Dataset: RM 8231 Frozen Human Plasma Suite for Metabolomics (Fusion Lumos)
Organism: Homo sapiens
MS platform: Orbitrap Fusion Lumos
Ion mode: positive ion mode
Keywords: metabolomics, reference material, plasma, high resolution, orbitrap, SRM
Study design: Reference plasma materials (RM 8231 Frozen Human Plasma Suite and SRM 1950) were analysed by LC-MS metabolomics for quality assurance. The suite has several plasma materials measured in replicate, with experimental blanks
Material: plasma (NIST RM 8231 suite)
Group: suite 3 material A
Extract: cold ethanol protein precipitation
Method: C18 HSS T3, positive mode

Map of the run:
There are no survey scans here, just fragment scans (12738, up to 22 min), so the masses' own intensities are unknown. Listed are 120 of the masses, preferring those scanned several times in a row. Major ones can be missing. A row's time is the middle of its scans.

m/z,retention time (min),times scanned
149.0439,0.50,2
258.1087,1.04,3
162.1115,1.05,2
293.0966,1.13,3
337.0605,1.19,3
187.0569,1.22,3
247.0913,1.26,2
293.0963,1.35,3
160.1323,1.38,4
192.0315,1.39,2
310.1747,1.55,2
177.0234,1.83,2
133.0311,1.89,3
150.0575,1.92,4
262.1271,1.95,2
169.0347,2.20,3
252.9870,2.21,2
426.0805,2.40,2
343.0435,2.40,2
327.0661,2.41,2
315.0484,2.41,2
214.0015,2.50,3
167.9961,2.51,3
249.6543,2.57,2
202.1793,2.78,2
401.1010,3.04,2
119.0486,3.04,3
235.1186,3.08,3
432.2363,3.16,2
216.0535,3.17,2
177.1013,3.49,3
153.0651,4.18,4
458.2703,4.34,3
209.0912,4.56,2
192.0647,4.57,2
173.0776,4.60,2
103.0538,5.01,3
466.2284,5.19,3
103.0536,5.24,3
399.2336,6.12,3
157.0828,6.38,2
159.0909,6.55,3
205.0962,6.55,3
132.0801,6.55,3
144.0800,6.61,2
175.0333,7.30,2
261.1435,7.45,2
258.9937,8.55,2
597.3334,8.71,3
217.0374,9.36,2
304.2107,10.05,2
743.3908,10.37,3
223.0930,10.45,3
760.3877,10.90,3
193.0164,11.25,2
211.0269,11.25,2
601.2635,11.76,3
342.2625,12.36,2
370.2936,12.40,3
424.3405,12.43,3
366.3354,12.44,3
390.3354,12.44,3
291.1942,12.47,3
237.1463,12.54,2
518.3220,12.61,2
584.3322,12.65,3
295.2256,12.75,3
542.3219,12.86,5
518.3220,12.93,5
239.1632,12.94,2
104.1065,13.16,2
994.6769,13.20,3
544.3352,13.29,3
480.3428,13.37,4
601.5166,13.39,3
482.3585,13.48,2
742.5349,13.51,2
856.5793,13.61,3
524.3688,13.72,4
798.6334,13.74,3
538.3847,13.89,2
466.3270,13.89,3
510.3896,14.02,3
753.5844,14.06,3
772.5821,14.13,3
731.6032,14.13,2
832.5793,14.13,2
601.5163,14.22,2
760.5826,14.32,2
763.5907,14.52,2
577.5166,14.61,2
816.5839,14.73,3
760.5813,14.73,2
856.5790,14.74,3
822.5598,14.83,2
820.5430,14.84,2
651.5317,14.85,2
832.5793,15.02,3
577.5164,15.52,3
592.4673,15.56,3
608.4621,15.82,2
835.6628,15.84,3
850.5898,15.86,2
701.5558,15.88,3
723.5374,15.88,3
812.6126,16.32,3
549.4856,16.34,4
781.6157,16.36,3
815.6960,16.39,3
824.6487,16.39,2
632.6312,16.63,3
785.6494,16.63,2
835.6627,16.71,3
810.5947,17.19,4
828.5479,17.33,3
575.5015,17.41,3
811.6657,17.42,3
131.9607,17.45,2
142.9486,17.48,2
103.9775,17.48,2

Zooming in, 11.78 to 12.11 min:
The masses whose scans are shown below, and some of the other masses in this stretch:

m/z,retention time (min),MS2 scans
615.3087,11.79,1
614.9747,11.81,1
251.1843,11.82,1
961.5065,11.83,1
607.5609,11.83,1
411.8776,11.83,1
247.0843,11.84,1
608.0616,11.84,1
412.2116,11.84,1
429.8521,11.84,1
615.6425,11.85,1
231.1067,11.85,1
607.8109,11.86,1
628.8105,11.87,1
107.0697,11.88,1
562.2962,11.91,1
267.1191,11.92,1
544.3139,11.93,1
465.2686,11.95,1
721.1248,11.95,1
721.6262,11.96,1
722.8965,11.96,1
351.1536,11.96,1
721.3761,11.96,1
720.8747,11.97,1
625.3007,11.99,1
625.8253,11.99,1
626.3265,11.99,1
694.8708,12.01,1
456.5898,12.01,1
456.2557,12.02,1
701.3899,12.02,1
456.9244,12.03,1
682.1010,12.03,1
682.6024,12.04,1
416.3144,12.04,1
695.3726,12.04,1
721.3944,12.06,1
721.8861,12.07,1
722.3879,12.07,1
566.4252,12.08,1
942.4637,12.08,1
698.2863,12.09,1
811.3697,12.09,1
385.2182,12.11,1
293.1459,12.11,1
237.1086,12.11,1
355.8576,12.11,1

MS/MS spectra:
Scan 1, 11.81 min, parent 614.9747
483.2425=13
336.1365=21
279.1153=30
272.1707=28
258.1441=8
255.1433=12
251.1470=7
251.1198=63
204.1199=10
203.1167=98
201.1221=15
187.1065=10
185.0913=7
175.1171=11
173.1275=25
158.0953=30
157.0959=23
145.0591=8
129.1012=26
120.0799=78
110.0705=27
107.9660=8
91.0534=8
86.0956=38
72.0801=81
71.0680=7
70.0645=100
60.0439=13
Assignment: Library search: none. No confident formula. Small ions: 158.0953 C11H12N+, 120.0799 C8H10N+, 86.0956 C5H12N+, 72.0801 C4H10N+, 70.0645 C4H8N+. Commonly read as 120.0799 (phenylalanine immonium), 86.0956 (leucine or isoleucine immonium), 70.0645 (proline immonium), though other structures fit.

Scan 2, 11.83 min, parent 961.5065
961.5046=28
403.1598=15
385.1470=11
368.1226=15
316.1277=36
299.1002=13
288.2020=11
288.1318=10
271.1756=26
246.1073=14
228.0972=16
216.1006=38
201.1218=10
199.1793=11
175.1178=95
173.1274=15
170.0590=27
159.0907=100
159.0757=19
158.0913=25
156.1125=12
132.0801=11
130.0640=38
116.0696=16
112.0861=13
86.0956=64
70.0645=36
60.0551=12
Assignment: Ion C43H69N12O13+, likely [M+H]+ of C43H68N12O13; structure open. Estimated probability 0.92. Class: Polypeptides.

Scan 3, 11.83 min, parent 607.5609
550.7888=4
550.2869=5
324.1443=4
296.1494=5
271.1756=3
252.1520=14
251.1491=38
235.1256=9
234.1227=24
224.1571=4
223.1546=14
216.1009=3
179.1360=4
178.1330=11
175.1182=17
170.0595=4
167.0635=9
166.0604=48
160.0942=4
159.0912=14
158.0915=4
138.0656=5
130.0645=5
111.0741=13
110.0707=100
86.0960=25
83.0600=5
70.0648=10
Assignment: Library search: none. No confident formula. Small ions: 138.0656 C6H8N3O+, 110.0707 C5H8N3+, 86.0960 C5H12N+, 83.0600 C4H7N2+, 70.0648 C4H8N+. Commonly read as 110.0707 (histidine immonium), 86.0960 (leucine or isoleucine immonium), though other structures fit.

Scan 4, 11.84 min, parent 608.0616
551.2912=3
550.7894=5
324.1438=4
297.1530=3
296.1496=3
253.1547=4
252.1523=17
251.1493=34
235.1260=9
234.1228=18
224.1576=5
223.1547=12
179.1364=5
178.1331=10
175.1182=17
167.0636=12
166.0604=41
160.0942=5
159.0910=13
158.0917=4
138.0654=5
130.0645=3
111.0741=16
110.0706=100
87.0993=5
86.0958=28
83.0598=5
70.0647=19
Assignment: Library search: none. No confident formula. Small ions: 138.0654 C6H8N3O+, 110.0706 C5H8N3+, 86.0958 C5H12N+, 83.0598 C4H7N2+, 70.0647 C4H8N+. Commonly read as 110.0706 (histidine immonium), 86.0958 (leucine or isoleucine immonium), 70.0647 (proline immonium), though other structures fit.

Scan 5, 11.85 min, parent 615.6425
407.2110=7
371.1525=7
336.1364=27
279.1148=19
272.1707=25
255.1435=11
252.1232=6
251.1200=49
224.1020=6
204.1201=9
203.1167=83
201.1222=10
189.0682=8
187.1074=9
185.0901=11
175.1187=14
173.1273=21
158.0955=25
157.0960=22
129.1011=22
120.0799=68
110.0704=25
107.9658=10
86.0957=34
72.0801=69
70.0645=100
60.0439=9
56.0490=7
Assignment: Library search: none. No confident formula. Small ions: 158.0955 C11H12N+, 120.0799 C8H10N+, 86.0957 C5H12N+, 72.0801 C4H10N+, 70.0645 C4H8N+. Commonly read as 120.0799 (phenylalanine immonium), 86.0957 (leucine or isoleucine immonium), 70.0645 (proline immonium), though other structures fit.

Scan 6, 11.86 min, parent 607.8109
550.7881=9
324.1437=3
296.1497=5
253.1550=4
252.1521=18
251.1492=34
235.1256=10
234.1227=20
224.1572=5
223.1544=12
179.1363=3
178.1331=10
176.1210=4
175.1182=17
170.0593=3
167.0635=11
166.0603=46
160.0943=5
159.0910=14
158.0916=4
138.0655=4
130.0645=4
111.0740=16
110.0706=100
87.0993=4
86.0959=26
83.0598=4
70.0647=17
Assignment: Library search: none. No confident formula. Small ions: 159.0910 C10H11N2+, 110.0706 C5H8N3+, 86.0959 C5H12N+, 70.0647 C4H8N+. Commonly read as 110.0706 (histidine immonium), 86.0959 (leucine or isoleucine immonium), 70.0647 (proline immonium), though other structures fit.

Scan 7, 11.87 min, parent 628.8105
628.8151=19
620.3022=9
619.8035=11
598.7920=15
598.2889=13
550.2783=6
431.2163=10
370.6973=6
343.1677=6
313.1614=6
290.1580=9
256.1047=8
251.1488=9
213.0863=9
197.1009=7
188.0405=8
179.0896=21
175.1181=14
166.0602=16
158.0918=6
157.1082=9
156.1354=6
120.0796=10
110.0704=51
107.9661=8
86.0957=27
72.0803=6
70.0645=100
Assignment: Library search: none. No confident formula. Small ions: 120.0796 C8H10N+, 110.0704 C5H8N3+, 86.0957 C5H12N+, 72.0803 C4H10N+, 70.0645 C4H8N+. Commonly read as 110.0704 (histidine immonium), 86.0957 (leucine or isoleucine immonium), 70.0645 (proline immonium), though other structures fit.

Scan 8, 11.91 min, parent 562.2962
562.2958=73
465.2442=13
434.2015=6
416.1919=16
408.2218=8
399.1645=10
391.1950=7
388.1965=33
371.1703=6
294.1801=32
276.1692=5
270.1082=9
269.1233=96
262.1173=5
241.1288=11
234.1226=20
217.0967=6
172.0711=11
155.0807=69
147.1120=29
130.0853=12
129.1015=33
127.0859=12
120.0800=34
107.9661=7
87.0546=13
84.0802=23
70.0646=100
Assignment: Ion C26H40N7O7+, likely [M+H]+ of C26H39N7O7; structure open. Estimated probability 1.00. Class: Polypeptides.
Candidates for C26H39N7O7 [M+H]+, with the chance of each: NCCCCC(NC(=O)C(Cc1ccccc1)NC(=O)C(CC(N)=O)NC(=O)CNC(=O)C1CCCN1)C(=O)O (in silico), p=0.22; other, p=0.78

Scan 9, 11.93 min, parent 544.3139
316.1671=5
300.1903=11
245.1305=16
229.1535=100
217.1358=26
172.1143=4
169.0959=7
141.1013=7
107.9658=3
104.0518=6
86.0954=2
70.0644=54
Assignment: Ion C25H46N5O6S+, likely [M+H]+ of C25H45N5O6S; structure open. Estimated probability 1.00. Class: Polypeptides.

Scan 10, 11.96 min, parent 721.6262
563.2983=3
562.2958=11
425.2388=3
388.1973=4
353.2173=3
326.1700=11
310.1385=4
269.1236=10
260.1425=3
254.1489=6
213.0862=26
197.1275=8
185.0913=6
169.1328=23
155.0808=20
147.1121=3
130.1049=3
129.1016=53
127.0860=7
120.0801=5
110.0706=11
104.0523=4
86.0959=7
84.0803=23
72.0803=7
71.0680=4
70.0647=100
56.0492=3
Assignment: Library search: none. No confident formula. Small ions: 169.1328 C9H17N2O+, 155.0808 C7H11N2O2+, 129.1016 C6H13N2O+, 84.0803 C5H10N+, 70.0647 C4H8N+. Commonly read as 84.0803 (lysine or pipecolate immonium), 70.0647 (proline immonium), though other structures fit.

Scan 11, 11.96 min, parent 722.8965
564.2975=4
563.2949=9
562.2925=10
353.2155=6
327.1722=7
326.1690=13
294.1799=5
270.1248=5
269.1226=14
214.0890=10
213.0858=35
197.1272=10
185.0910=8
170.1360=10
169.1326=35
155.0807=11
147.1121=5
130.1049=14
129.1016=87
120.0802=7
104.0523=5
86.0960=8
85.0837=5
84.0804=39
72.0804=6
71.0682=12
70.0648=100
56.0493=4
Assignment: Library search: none. No confident formula. Small ions: 169.1326 C9H17N2O+, 155.0807 C7H11N2O2+, 129.1016 C6H13N2O+, 84.0804 C5H10N+, 70.0648 C4H8N+. Commonly read as 84.0804 (lysine or pipecolate immonium), 70.0648 (proline immonium), though other structures fit.

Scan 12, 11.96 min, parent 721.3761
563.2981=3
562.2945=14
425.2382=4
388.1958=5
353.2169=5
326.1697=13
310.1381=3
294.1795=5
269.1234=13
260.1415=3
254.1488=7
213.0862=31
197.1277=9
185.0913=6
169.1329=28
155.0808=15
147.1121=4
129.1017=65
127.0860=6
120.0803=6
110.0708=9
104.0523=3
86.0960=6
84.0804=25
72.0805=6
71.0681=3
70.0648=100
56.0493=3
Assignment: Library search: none. No confident formula. Small ions: 155.0808 C7H11N2O2+, 129.1017 C6H13N2O+, 110.0708 C5H8N3+, 84.0804 C5H10N+, 70.0648 C4H8N+. Commonly read as 84.0804 (lysine or pipecolate immonium), 70.0648 (proline immonium), though other structures fit.

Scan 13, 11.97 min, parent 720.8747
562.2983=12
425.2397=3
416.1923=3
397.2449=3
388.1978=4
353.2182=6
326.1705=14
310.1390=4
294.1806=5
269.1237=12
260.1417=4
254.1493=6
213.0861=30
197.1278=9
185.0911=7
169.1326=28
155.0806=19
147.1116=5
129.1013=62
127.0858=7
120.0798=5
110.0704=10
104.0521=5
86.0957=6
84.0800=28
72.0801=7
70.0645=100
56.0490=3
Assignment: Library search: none. No confident formula. Small ions: 169.1326 C9H17N2O+, 155.0806 C7H11N2O2+, 129.1013 C6H13N2O+, 84.0800 C5H10N+, 70.0645 C4H8N+. Commonly read as 84.0800 (lysine or pipecolate immonium), 70.0645 (proline immonium), though other structures fit.

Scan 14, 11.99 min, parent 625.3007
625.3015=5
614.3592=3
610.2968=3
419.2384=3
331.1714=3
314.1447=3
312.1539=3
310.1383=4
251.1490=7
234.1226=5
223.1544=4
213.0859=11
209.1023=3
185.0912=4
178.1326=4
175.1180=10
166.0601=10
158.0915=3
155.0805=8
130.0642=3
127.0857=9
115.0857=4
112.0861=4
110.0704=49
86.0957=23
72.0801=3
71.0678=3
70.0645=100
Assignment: Best ion formula, uncertain: C36H41N4O6+. The call may need more than this one scan. Estimated probability 0.64.

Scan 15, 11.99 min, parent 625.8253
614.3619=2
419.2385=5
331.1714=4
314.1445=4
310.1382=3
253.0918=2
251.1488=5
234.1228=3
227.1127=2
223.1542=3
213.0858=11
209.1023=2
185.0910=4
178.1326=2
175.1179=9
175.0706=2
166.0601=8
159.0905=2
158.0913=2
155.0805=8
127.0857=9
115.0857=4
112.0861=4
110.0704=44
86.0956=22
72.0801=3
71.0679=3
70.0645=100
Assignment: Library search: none. No confident formula. Small ions: 155.0805 C7H11N2O2+, 127.0857 C6H11N2O+, 110.0704 C5H8N3+, 86.0956 C5H12N+, 70.0645 C4H8N+. Commonly read as 110.0704 (histidine immonium), 86.0956 (leucine or isoleucine immonium), 70.0645 (proline immonium), though other structures fit.

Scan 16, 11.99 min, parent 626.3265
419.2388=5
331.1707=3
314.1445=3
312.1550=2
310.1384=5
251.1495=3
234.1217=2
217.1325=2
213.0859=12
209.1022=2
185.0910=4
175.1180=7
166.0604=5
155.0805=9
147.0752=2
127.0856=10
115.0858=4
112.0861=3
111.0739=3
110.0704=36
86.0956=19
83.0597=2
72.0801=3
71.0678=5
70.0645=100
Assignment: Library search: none. No confident formula. Small ions: 155.0805 C7H11N2O2+, 127.0856 C6H11N2O+, 110.0704 C5H8N3+, 86.0956 C5H12N+, 70.0645 C4H8N+. Commonly read as 110.0704 (histidine immonium), 86.0956 (leucine or isoleucine immonium), 70.0645 (proline immonium), though other structures fit.

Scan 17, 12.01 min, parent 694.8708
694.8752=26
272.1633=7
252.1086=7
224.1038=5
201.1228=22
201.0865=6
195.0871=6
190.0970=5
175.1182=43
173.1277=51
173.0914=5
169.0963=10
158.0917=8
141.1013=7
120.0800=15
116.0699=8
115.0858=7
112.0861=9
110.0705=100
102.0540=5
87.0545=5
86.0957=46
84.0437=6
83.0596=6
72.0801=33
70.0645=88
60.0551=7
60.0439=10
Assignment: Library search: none. No confident formula. Small ions: 173.1277 C8H17N2O2+, 110.0705 C5H8N3+, 86.0957 C5H12N+, 72.0801 C4H10N+, 70.0645 C4H8N+. Commonly read as 110.0705 (histidine immonium), 86.0957 (leucine or isoleucine immonium), 70.0645 (proline immonium), though other structures fit.

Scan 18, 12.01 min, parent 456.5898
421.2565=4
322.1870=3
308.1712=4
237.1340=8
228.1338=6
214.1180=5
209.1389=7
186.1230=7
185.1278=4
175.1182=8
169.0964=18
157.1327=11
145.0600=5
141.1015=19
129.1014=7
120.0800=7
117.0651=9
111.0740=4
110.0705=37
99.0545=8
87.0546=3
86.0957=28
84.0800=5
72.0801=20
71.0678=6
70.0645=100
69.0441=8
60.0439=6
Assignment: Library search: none. No confident formula. Small ions: 141.1015 C7H13N2O+, 110.0705 C5H8N3+, 86.0957 C5H12N+, 72.0801 C4H10N+, 70.0645 C4H8N+. Commonly read as 110.0705 (histidine immonium), 86.0957 (leucine or isoleucine immonium), 70.0645 (proline immonium), though other structures fit.

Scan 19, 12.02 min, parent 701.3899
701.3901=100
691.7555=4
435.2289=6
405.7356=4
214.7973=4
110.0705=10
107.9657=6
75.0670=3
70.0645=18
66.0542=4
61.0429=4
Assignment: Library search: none. No confident formula. Small ions: 110.0705 C5H8N3+, 70.0645 C4H8N+. Commonly read as 110.0705 (histidine immonium), 70.0645 (proline immonium), though other structures fit.

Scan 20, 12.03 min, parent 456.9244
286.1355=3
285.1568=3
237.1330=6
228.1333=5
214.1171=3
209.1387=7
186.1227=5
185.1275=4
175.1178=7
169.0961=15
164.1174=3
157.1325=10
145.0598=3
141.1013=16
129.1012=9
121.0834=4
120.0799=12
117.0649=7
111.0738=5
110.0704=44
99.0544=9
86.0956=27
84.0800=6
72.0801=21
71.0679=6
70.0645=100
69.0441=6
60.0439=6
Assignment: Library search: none. No confident formula. Small ions: 141.1013 C7H13N2O+, 110.0704 C5H8N3+, 86.0956 C5H12N+, 72.0801 C4H10N+, 70.0645 C4H8N+. Commonly read as 110.0704 (histidine immonium), 86.0956 (leucine or isoleucine immonium), 70.0645 (proline immonium), though other structures fit.

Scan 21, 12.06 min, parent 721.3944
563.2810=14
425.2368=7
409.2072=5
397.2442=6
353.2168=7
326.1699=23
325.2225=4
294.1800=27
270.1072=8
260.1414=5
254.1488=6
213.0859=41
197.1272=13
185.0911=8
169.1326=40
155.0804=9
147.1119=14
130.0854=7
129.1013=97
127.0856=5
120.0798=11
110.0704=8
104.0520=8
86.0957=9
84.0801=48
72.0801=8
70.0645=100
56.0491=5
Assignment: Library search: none. Ranked ion formulas (unconfirmed): C31H57N6O13+ 0.22. Small ions: 169.1326 C9H17N2O+, 147.1119 C6H15N2O2+, 129.1013 C6H13N2O+, 84.0801 C5H10N+, 70.0645 C4H8N+. Commonly read as 84.0801 (lysine or pipecolate immonium), 70.0645 (proline immonium), though other structures fit.

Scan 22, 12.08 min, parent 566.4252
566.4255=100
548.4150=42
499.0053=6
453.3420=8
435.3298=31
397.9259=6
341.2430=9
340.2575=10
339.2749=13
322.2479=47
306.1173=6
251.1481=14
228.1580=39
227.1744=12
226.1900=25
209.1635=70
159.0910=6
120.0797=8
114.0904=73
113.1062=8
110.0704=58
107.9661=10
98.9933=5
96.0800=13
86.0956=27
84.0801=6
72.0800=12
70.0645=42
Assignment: Tentatively O=C1CCCCCNC(=O)CCCCCNC(=O)CCCCCNC(=O)CCCCCNC(=O)CCCCCN1 (C30H55N5O5, [M+H]+). A better scan would help confirm this. Estimated probability 0.53.
Candidates for C30H55N5O5 [M+H]+, with the chance of each: O=C1CCCCCNC(=O)CCCCCNC(=O)CCCCCNC(=O)CCCCCNC(=O)CCCCCN1, p=0.53; other, p=0.47

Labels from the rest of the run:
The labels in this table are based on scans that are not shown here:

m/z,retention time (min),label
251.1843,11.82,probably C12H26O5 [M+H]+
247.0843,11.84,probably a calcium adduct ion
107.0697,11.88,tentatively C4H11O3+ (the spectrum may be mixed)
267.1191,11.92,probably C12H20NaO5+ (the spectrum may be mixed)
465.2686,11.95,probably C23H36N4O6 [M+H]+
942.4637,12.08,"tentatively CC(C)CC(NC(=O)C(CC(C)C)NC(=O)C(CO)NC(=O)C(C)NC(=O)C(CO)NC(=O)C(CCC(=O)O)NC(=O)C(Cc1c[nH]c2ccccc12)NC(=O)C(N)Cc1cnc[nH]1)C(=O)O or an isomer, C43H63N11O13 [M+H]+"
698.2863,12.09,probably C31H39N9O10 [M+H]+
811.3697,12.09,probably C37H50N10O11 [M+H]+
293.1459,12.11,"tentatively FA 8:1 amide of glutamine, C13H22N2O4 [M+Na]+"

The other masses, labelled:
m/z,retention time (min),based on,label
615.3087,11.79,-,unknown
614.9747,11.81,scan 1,unknown
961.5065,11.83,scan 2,probably C43H68N12O13 [M+H]+
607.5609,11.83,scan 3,unknown
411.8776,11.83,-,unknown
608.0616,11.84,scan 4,unknown
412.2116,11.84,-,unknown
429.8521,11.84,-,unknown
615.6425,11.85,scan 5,unknown
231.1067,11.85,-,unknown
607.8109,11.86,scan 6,unknown
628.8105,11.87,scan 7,unknown
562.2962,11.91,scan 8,probably C26H39N7O7 [M+H]+
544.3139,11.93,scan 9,probably C25H45N5O6S [M+H]+
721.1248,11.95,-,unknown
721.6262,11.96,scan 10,unknown
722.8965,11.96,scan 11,unknown
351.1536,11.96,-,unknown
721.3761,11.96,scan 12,unknown
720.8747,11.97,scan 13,unknown
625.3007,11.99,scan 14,tentatively C36H41N4O6+
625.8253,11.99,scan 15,unknown
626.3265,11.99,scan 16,unknown
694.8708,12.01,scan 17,unknown
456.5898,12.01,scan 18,unknown
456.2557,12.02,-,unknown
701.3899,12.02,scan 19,unknown
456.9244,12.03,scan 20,unknown
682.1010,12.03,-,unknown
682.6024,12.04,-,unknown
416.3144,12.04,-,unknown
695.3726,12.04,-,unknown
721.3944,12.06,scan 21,unknown
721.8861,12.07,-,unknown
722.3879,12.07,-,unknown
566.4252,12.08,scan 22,"tentatively O=C1CCCCCNC(=O)CCCCCNC(=O)CCCCCNC(=O)CCCCCNC(=O)CCCCCN1, C30H55N5O5 [M+H]+, usually a lab contaminant"
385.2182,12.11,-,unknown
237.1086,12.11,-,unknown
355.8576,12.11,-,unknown